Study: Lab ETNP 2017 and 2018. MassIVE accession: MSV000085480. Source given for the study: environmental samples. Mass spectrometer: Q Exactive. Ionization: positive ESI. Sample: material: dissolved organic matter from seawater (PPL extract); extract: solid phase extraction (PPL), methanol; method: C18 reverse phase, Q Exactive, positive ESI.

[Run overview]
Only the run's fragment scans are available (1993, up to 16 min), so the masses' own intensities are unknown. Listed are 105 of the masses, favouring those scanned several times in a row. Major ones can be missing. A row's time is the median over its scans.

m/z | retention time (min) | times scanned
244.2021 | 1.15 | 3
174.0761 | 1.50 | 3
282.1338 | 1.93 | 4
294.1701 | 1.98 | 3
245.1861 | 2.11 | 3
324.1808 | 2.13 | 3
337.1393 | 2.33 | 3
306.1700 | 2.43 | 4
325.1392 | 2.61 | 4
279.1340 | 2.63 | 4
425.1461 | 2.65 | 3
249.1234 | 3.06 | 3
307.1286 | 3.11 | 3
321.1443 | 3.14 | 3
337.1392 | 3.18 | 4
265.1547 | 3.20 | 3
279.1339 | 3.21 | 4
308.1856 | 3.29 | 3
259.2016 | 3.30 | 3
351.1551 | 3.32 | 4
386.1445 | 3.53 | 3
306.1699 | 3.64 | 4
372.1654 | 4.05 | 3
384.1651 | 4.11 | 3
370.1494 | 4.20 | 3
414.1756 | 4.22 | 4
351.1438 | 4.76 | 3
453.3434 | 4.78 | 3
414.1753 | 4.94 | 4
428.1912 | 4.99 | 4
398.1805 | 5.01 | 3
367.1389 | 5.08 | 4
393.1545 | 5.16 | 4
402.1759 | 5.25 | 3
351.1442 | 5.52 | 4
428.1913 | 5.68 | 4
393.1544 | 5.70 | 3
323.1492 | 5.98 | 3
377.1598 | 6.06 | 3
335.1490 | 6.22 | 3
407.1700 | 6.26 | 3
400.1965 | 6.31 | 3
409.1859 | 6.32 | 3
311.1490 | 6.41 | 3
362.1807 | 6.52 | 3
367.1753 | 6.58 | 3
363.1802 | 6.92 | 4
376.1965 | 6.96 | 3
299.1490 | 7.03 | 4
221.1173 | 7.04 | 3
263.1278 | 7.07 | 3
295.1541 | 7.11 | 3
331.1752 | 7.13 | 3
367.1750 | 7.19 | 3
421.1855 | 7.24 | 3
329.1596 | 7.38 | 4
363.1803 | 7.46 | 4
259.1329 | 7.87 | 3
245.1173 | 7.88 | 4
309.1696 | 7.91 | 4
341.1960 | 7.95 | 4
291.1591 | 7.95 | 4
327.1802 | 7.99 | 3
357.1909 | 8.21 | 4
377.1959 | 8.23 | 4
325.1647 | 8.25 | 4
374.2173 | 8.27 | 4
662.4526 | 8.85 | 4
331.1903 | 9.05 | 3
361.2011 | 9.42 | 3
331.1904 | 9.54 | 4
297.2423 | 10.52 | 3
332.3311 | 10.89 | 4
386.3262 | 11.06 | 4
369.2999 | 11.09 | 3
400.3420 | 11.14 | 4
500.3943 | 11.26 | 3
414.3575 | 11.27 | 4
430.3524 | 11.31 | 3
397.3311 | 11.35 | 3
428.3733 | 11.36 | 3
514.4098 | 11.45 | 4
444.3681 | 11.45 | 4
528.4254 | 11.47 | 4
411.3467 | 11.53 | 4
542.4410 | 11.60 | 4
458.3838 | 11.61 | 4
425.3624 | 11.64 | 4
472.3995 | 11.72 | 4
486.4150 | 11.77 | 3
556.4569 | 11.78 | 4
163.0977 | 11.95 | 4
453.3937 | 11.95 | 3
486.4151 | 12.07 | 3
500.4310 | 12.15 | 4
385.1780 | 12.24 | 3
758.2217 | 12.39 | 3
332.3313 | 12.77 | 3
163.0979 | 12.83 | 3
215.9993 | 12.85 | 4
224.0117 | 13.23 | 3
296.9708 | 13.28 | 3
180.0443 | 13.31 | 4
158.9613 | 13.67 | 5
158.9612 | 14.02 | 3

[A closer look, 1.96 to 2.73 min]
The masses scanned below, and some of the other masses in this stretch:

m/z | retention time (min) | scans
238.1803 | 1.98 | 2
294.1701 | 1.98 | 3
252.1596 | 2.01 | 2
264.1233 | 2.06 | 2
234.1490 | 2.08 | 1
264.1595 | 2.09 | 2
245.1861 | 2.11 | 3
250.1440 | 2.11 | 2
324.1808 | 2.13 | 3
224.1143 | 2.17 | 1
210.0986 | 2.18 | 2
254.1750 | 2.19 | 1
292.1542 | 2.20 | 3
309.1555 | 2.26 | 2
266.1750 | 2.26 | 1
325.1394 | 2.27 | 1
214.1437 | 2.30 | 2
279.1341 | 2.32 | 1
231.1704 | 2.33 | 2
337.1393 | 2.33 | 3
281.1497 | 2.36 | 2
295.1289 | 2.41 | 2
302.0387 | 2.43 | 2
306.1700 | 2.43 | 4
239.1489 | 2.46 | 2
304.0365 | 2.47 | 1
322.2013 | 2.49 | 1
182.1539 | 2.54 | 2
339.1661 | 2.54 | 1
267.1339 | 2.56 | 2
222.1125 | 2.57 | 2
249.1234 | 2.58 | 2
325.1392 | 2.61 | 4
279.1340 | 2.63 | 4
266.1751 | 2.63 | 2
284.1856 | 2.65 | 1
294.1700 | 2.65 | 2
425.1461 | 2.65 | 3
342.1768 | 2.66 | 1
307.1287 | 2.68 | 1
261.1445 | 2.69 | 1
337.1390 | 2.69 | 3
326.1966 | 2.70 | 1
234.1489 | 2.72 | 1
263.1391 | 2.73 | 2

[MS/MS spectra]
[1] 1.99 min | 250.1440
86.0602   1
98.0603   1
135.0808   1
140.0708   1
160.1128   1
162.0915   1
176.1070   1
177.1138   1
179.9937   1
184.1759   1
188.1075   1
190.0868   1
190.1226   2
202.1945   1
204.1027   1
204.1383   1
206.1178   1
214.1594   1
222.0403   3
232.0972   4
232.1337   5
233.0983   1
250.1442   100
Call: The ion is C14H20NO3+. (p = 1.00).
Annotated peaks:
  m/z 250.1442 precursor
  m/z 232.1337 C14H18NO2+ (H2O lost)
  m/z 206.1178 C12H16NO2+ (C2H4O lost)
  m/z 204.1383 C13H18NO+ (CH2O2 lost)
  m/z 204.1027 C12H14NO2+ (C2H6O lost)
  m/z 190.1226 C12H16NO+ (C2H4O2 lost)
  m/z 190.0868 C11H12NO2+ (C3H8O lost)
  m/z 188.1075 C12H14NO+ (C2H6O2 lost)
  m/z 176.1070 C11H14NO+ (C3H6O2 lost)
  m/z 162.0915 C10H12NO+ (C4H8O2 lost)
  m/z 160.1128 C11H14N+ (C3H6O3 lost)
  m/z 140.0708 C7H10NO2+
  m/z 135.0808 C9H11O+
  m/z 98.0603 C5H8NO+
  m/z 86.0602 C4H8NO+

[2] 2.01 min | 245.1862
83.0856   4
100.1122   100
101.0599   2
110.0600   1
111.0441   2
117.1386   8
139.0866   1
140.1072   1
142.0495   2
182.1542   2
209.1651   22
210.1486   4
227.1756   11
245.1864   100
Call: Ion C12H25N2O3+, likely [M+H]+ of C12H24N2O3; structure open. (p = 0.99).
Candidates for C12H24N2O3 [M+H]+, with the chance of each:
  6-(6-aminohexylamino)-6-oxohexanoic acid, NCCCCCCNC(=O)CCCCC(=O)O (in silico) (22%)
  something else (78%)
Annotated peaks:
  m/z 245.1864 precursor
  m/z 227.1756 C12H23N2O2+ (H2O lost)
  m/z 209.1651 C12H21N2O+ (2 H2O lost)
  m/z 117.1386 C6H17N2+
  m/z 100.1122 C6H14N+
  m/z 83.0856 C6H11+

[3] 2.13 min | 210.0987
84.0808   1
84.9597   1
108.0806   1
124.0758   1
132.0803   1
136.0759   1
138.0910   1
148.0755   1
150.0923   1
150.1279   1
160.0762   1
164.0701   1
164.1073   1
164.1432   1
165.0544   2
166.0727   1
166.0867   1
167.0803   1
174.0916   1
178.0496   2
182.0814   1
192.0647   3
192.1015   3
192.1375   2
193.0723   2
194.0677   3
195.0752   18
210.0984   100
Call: Ion formula probably C8H12N5O2+. (p = 0.71).
Annotated peaks:
  m/z 210.0984 precursor
  m/z 195.0752 C7H9N5O2+•
  m/z 194.0677 C7H8N5O2+ (CH4 lost)
  m/z 193.0723 C8H9N4O2+ (NH3 lost)
  m/z 192.0647 C8H8N4O2+•
  m/z 166.0727 C6H8N5O+ (C2H4O lost)

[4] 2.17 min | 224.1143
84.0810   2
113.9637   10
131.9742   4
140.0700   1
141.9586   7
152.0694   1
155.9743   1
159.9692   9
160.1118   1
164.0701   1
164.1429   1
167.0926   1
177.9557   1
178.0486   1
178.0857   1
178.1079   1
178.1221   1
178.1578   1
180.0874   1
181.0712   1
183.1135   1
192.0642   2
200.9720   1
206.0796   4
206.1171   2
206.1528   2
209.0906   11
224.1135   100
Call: Ion formula probably C9H14N5O2+. The call may need more than this one scan.

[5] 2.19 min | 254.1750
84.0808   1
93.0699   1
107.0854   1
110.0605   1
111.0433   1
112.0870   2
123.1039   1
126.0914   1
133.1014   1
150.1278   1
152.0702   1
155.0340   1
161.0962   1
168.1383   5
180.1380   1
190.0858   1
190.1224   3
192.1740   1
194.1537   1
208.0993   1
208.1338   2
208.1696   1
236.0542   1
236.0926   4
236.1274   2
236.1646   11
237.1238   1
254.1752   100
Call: Ion formula probably C14H24NO3+. (p = 0.89).
Annotated peaks:
  m/z 254.1752 precursor
  m/z 236.1646 C14H22NO2+ (H2O lost)
  m/z 208.1696 C13H22NO+ (CH2O2 lost)
  m/z 208.1338 C12H18NO2+ (C2H6O lost)
  m/z 194.1537 C12H20NO+ (C2H4O2 lost)
  m/z 192.1740 C13H22N+ (CH2O3 lost)
  m/z 190.1224 C12H16NO+
  m/z 180.1380 C11H18NO+ (C3H6O2 lost)
  m/z 168.1383 C10H18NO+ (C4H6O2 lost)
  m/z 161.0962 C11H13O+
  m/z 152.0702 C8H10NO2+
  m/z 150.1278 C10H16N+
  m/z 133.1014 C10H13+
  m/z 126.0914 C7H12NO+
  m/z 111.0433 C6H7O2+
  m/z 110.0605 C6H8NO+
  m/z 107.0854 C8H11+
  m/z 93.0699 C7H9+
  m/z 84.0808 C5H10N+

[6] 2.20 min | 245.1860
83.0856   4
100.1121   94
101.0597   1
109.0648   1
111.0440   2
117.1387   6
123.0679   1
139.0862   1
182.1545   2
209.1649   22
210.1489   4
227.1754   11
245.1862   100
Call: Ion C12H25N2O3+, likely [M+H]+ of C12H24N2O3; structure open. (p = 0.99).
Candidates for C12H24N2O3 [M+H]+, with the chance of each:
  6-(6-aminohexylamino)-6-oxohexanoic acid, NCCCCCCNC(=O)CCCCC(=O)O (in silico) (22%)
  something else (78%)
Annotated peaks:
  m/z 245.1862 precursor
  m/z 227.1754 C12H23N2O2+ (H2O lost)
  m/z 209.1649 C12H21N2O+ (2 H2O lost)
  m/z 117.1387 C6H17N2+
  m/z 100.1121 C6H14N+

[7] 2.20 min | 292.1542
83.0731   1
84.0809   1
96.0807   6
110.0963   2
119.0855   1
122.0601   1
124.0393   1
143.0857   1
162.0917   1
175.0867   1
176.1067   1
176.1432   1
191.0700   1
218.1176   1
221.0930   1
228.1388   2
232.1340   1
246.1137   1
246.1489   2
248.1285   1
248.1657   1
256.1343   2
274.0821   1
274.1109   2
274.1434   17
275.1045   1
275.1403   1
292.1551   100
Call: Ion C16H22NO4+, likely [M+H]+ of C16H21NO4; structure open. (p = 0.91).
Candidates for C16H21NO4 [M+H]+, with the chance of each:
  O=C1CC2CC3C(=O)C4(O)N5CCCC13C4(C2)C(O)CC5 (18%)
  O=C1C=C2C(O)(CCCN3CCC4=CCC(O)CC423)CO1 (12%)
  something else (70%)
Annotated peaks:
  m/z 292.1551 precursor
  m/z 274.1434 C16H20NO3+ (H2O lost)
  m/z 248.1285 C14H18NO3+ (C2H4O lost)
  m/z 246.1489 C15H20NO2+ (CH2O2 lost)
  m/z 232.1340 C14H18NO2+ (C2H4O2 lost)
  m/z 228.1388 C15H18NO+ (CH2O2 + H2O lost)
  m/z 218.1176 C13H16NO2+ (C3H6O2 lost)
  m/z 191.0700 C11H11O3+
  m/z 176.1432 C12H18N+
  m/z 176.1067 C11H14NO+
  m/z 162.0917 C10H12NO+
  m/z 143.0857 C11H11+
  m/z 124.0393 C6H6NO2+
  m/z 122.0601 C7H8NO+
  m/z 119.0855 C9H11+
  m/z 110.0963 C7H12N+
  m/z 96.0807 C6H10N+
  m/z 84.0809 C5H10N+

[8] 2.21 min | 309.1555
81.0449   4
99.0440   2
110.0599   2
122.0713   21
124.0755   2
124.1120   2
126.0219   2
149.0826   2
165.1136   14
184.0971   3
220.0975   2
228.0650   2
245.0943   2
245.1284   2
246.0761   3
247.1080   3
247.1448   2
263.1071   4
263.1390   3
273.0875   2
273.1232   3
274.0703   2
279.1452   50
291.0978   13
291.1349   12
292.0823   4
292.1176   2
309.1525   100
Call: Tentative formulas, best first: C14H21N4O4+ 0.27. Neutral losses: CH2O to 279.1452. Low-mass fragments fit 165.1136 C8H13N4+, 122.0713 C6H8N3+, 81.0449 C4H5N2+.

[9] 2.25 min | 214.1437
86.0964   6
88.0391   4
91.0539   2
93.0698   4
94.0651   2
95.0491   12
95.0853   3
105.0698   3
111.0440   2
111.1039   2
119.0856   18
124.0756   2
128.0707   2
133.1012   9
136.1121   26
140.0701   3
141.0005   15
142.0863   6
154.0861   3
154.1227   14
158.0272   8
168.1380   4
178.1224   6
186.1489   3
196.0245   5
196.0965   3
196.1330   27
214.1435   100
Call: The ion is C11H20NO3+. (p = 1.00).
Annotated peaks:
  m/z 214.1435 precursor
  m/z 196.1330 C11H18NO2+ (H2O lost)
  m/z 186.1489 C10H20NO2+ (CO lost)
  m/z 178.1224 C11H16NO+ (2 H2O lost)
  m/z 168.1380 C10H18NO+ (CH2O2 lost)
  m/z 154.1227 C9H16NO+ (C2H4O2 lost)
  m/z 154.0861 C8H12NO2+ (C3H8O lost)
  m/z 142.0863 C7H12NO2+ (C4H8O lost)
  m/z 140.0701 C7H10NO2+ (C4H10O lost)
  m/z 136.1121 C9H14N+ (C2H6O3 lost)
  m/z 133.1012 C10H13+
  m/z 128.0707 C6H10NO2+ (C5H10O lost)
  m/z 124.0756 C7H10NO+ (C4H10O2 lost)
  m/z 119.0856 C9H11+
  m/z 111.0440 C6H7O2+
  m/z 105.0698 C8H9+
  m/z 95.0853 C7H11+
  m/z 95.0491 C6H7O+
  m/z 94.0651 C6H8N+
  m/z 93.0698 C7H9+
  m/z 91.0539 C7H7+
  m/z 88.0391 C3H6NO2+
  m/z 86.0964 C5H12N+

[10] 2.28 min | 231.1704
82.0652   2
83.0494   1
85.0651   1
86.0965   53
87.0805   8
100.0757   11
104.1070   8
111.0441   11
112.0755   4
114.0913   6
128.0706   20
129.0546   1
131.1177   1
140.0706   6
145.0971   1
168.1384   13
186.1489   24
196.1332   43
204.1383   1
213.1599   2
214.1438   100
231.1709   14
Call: Ion C11H23N2O3+, likely [M+H]+ of C11H22N2O3; structure open. (p = 0.73). Likely class: Fatty Acyls.
Candidates for C11H22N2O3 [M+H]+, with the chance of each:
  NC(=O)CCCCC(=O)NCCCCCO (in silico) (14%)
  something else (86%)
Annotated peaks:
  m/z 231.1709 precursor
  m/z 214.1438 C11H20NO3+ (NH3 lost)
  m/z 196.1332 C11H18NO2+ (H2O + NH3 lost)
  m/z 186.1489 C10H20NO2+ (CH3NO lost)
  m/z 168.1384 C10H18NO+ (CH5NO2 lost)
  m/z 128.0706 C6H10NO2+
  m/z 114.0913 C6H12NO+
  m/z 111.0441 C6H7O2+
  m/z 104.1070 C5H14NO+
  m/z 100.0757 C5H10NO+
  m/z 87.0805 C5H11O+
  m/z 86.0965 C5H12N+

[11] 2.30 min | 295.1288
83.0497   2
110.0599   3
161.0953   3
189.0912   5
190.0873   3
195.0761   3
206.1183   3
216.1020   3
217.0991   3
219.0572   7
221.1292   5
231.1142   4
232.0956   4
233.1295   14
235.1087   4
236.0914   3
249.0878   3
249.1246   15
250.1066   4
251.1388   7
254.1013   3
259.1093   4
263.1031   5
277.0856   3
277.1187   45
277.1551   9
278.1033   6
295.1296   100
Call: The ion is C14H19N2O5+. (p = 1.00).
Annotated peaks:
  m/z 295.1296 precursor
  m/z 278.1033 C14H16NO5+ (NH3 lost)
  m/z 277.1187 C14H17N2O4+ (H2O lost)
  m/z 263.1031 C13H15N2O4+ (CH4O lost)
  m/z 251.1388 C13H19N2O3+ (CO2 lost)
  m/z 250.1066 C13H16NO4+ (CH3NO lost)
  m/z 249.0878 C12H13N2O4+ (C2H6O lost)
  m/z 236.0914 C12H14NO4+ (C2H5NO lost)
  m/z 235.1087 C12H15N2O3+ (C2H4O2 lost)
  m/z 233.1295 C13H17N2O2+ (CH2O3 lost)
  m/z 221.1292 C12H17N2O2+ (C2H2O3 lost)
  m/z 216.1020 C13H14NO2+ (CH5NO3 lost)
  m/z 206.1183 C12H16NO2+ (C2H3NO3 lost)
  m/z 195.0761 C9H11N2O3+
  m/z 190.0873 C11H12NO2+
  m/z 189.0912 C12H13O2+
  m/z 161.0953 C11H13O+
  m/z 110.0599 C6H8NO+
  m/z 83.0497 C5H7O+

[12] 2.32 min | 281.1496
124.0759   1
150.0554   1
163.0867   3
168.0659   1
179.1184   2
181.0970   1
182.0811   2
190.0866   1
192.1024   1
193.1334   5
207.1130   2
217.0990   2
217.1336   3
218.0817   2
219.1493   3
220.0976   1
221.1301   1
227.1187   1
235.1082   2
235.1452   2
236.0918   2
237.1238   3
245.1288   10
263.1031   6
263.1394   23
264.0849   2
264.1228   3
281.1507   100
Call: The ion is C14H21N2O4+. (p = 0.97).
Annotated peaks:
  m/z 281.1507 precursor
  m/z 264.1228 C14H18NO4+ (NH3 lost)
  m/z 263.1394 C14H19N2O3+ (H2O lost)
  m/z 245.1288 C14H17N2O2+ (2 H2O lost)
  m/z 237.1238 C12H17N2O3+ (C2H4O lost)
  m/z 236.0918 C12H14NO4+ (C2H7N lost)
  m/z 235.1452 C13H19N2O2+ (CH2O2 lost)
  m/z 235.1082 C12H15N2O3+ (C2H6O lost)
  m/z 227.1187 C14H15N2O+ (3 H2O lost)
  m/z 220.0976 C12H14NO3+ (C2H7NO lost)
  m/z 219.1493 C13H19N2O+ (CH2O3 lost)
  m/z 218.0817 C12H12NO3+
  m/z 217.1336 C13H17N2O+ (CH2O2 + H2O lost)
  m/z 207.1130 C11H15N2O2+ (C3H6O2 lost)
  m/z 193.1334 C11H17N2O+ (C3H4O3 lost)
  m/z 192.1024 C11H14NO2+ (C3H7NO2 lost)
  m/z 190.0866 C11H12NO2+ (C3H9NO2 lost)
  m/z 182.0811 C9H12NO3+ (C5H9NO lost)
  m/z 181.0970 C9H13N2O2+
  m/z 179.1184 C10H15N2O+
  m/z 168.0659 C8H10NO3+
  m/z 163.0867 C9H11N2O+
  m/z 150.0554 C8H8NO2+
  m/z 124.0759 C7H10NO+

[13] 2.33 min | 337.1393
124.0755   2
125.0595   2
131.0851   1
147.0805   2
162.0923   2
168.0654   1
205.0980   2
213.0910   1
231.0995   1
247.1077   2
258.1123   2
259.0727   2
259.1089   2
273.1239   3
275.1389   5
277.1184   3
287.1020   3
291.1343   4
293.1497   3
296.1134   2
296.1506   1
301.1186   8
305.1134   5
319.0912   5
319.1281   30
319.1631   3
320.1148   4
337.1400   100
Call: Ion C16H21N2O6+, likely [M+H]+ of C16H20N2O6; structure open. (p = 0.75).
Annotated peaks:
  m/z 337.1400 precursor
  m/z 319.1281 C16H19N2O5+ (H2O lost)
  m/z 305.1134 C15H17N2O5+ (CH4O lost)
  m/z 301.1186 C16H17N2O4+ (2 H2O lost)
  m/z 296.1134 C14H18NO6+ (C2H3N lost)
  m/z 293.1497 C15H21N2O4+ (CO2 lost)
  m/z 291.1343 C15H19N2O4+ (CH2O2 lost)
  m/z 287.1020 C15H15N2O4+
  m/z 277.1184 C14H17N2O4+ (C2H4O2 lost)
  m/z 275.1389 C15H19N2O3+ (CH2O3 lost)
  m/z 273.1239 C15H17N2O3+ (CH2O2 + H2O lost)
  m/z 258.1123 C15H16NO3+ (CH5NO3 lost)
  m/z 247.1077 C13H15N2O3+ (C3H6O3 lost)
  m/z 213.0910 C14H13O2+
  m/z 205.0980 C11H13N2O2+
  m/z 168.0654 C8H10NO3+
  m/z 162.0923 C10H12NO+
  m/z 147.0805 C10H11O+
  m/z 131.0851 C10H11+
  m/z 125.0595 C7H9O2+
  m/z 124.0755 C7H10NO+

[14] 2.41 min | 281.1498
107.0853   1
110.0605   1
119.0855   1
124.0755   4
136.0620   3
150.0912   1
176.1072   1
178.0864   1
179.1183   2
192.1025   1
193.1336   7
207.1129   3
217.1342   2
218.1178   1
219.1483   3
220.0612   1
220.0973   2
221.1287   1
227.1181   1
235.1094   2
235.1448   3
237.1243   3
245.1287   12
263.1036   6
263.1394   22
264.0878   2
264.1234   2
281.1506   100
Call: The ion is C14H21N2O4+. (p = 0.97).
Annotated peaks:
  m/z 281.1506 precursor
  m/z 264.1234 C14H18NO4+ (NH3 lost)
  m/z 263.1394 C14H19N2O3+ (H2O lost)
  m/z 245.1287 C14H17N2O2+ (2 H2O lost)
  m/z 237.1243 C12H17N2O3+ (C2H4O lost)
  m/z 235.1448 C13H19N2O2+ (CH2O2 lost)
  m/z 227.1181 C14H15N2O+ (3 H2O lost)
  m/z 221.1287 C12H17N2O2+ (C2H4O2 lost)
  m/z 220.0973 C12H14NO3+ (C2H7NO lost)
  m/z 219.1483 C13H19N2O+ (CH2O3 lost)
  m/z 218.1178 C13H16NO2+ (CH5NO2 lost)
  m/z 217.1342 C13H17N2O+ (CH2O2 + H2O lost)
  m/z 207.1129 C11H15N2O2+ (C3H6O2 lost)
  m/z 193.1336 C11H17N2O+ (C3H4O3 lost)
  m/z 192.1025 C11H14NO2+ (C3H7NO2 lost)
  m/z 179.1183 C10H15N2O+
  m/z 178.0864 C10H12NO2+
  m/z 176.1072 C11H14NO+
  m/z 150.0912 C9H12NO+
  m/z 124.0755 C7H10NO+
  m/z 119.0855 C9H11+
  m/z 110.0605 C6H8NO+
  m/z 107.0853 C8H11+

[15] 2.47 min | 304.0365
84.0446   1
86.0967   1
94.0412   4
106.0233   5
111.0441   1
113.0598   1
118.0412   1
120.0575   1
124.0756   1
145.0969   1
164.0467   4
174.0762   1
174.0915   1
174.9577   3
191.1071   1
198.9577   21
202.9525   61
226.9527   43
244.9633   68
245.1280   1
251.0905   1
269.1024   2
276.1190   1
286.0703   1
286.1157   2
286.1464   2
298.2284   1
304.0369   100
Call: Reads as inorganic or metal-containing ion. (p = 0.80)

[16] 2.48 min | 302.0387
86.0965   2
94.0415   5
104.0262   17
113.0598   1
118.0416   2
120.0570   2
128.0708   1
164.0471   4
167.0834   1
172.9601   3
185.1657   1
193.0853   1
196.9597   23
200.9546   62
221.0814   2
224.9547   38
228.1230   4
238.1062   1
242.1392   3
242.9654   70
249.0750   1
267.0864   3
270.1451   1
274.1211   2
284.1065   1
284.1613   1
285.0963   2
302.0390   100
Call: Ion formula probably C12H17BrNO3+. (p = 0.88).
Annotated peaks:
  m/z 302.0390 precursor
  m/z 242.9654 C9H8BrO3+ (C3H9N lost)
  m/z 224.9547 C9H6BrO2+
  m/z 200.9546 C7H6BrO2+
  m/z 196.9597 C8H6BrO+
  m/z 104.0262 C7H4O+•

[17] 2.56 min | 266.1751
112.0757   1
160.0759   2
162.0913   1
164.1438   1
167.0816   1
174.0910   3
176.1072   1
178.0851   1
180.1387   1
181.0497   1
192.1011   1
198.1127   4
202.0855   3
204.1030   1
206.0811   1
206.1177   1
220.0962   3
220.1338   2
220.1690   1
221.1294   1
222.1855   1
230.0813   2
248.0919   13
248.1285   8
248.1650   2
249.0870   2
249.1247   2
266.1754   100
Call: The ion is C15H24NO3+.

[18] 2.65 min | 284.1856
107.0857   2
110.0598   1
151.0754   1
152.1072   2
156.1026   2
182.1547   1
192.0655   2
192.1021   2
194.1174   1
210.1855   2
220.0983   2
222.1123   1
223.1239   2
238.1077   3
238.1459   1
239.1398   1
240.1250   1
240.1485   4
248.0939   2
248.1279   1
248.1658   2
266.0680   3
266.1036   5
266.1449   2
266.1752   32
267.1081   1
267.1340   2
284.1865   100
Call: Ion formula probably C15H26NO4+. (p = 0.90).
Annotated peaks:
  m/z 284.1865 precursor
  m/z 266.1752 C15H24NO3+ (H2O lost)
  m/z 222.1123 C12H16NO3+
  m/z 210.1855 C13H24NO+ (C2H2O3 lost)
  m/z 194.1174 C11H16NO2+ (C4H10O2 lost)
  m/z 156.1026 C8H14NO2+
  m/z 152.1072 C9H14NO+
  m/z 110.0598 C6H8NO+
  m/z 107.0857 C8H11+

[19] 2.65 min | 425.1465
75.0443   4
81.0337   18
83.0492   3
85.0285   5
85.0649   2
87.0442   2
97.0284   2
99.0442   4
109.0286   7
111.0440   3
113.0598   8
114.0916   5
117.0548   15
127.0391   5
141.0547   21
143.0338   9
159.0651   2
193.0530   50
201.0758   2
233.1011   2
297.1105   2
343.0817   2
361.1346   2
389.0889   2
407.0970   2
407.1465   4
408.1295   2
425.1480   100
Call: Low-mass fragments fit 143.0338 C6H7O4+, 141.0547 C7H9O3+, 127.0391 C6H7O3+, 117.0548 C5H9O3+, 114.0916 C6H12NO+, 113.0598 C6H9O2+, 111.0440 C6H7O2+, 109.0286 C6H5O2+, 99.0442 C5H7O2+, 85.0285 C4H5O2+, 83.0492 C5H7O+, 81.0337 C5H5O+, 75.0443 C3H7O2+.

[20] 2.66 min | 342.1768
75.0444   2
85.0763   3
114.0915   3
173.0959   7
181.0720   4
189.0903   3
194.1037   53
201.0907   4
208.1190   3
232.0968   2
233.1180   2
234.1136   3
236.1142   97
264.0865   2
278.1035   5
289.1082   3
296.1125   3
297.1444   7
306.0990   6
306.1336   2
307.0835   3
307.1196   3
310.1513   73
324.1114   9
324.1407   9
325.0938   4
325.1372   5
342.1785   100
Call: Neutral losses: CH4O to 310.1513.

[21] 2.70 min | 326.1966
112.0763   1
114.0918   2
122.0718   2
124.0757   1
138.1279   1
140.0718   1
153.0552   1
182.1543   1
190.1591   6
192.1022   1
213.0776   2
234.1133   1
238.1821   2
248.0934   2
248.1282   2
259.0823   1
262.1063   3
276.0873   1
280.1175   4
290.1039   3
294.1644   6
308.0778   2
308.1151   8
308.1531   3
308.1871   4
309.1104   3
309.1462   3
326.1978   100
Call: Reads as metal adduct ion. (p = 0.54)

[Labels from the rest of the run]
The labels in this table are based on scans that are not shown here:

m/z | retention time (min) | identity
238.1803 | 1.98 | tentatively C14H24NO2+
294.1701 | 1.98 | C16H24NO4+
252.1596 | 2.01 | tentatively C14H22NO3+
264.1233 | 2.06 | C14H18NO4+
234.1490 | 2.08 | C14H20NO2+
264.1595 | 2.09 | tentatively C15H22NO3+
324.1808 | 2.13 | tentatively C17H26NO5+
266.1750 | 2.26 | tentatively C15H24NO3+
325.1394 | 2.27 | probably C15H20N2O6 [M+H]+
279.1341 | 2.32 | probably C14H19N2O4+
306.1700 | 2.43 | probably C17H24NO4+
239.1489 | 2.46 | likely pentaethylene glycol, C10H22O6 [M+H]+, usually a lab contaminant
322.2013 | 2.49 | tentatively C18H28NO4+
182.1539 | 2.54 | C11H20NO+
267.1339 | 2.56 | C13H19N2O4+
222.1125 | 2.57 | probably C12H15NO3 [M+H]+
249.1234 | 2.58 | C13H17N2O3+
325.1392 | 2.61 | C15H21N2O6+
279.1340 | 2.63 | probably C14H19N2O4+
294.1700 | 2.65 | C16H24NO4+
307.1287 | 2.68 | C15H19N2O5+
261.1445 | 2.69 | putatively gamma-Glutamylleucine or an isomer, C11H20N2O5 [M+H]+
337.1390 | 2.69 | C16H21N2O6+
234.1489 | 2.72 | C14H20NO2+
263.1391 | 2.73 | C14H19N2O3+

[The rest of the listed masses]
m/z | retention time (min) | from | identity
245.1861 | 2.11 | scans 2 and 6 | probably C12H24N2O3 [M+H]+
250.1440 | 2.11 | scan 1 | C14H20NO3+
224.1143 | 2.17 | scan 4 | tentatively C9H14N5O2+
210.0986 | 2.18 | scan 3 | tentatively C8H12N5O2+
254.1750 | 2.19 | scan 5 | tentatively C14H24NO3+
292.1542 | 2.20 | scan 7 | probably C16H21NO4 [M+H]+
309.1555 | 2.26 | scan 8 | not assigned
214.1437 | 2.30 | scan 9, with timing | probably [M+H-NH3]+ of the molecule that gives 231.1704 (C11H22N2O3)
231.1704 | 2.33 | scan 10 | probably C11H22N2O3 [M+H]+
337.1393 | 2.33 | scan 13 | probably C16H20N2O6 [M+H]+
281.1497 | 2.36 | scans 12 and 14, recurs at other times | C14H21N2O4+ (perhaps background, or a peak's tail)
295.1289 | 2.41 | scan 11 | C14H19N2O5+
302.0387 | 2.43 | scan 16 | tentatively C12H17BrNO3+
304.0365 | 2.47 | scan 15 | probably an inorganic or metal-containing ion
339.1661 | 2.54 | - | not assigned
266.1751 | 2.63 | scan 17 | probably C15H24NO3+
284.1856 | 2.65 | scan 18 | tentatively C15H26NO4+
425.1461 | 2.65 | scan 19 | not assigned
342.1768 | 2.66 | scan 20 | not assigned
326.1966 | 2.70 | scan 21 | probably a metal adduct ion

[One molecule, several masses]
- At 2.33 min, 2 masses probably come from one molecule, C11H22N2O3: 231.1704 [M+H]+ and 214.1437 [M+H-NH3]+.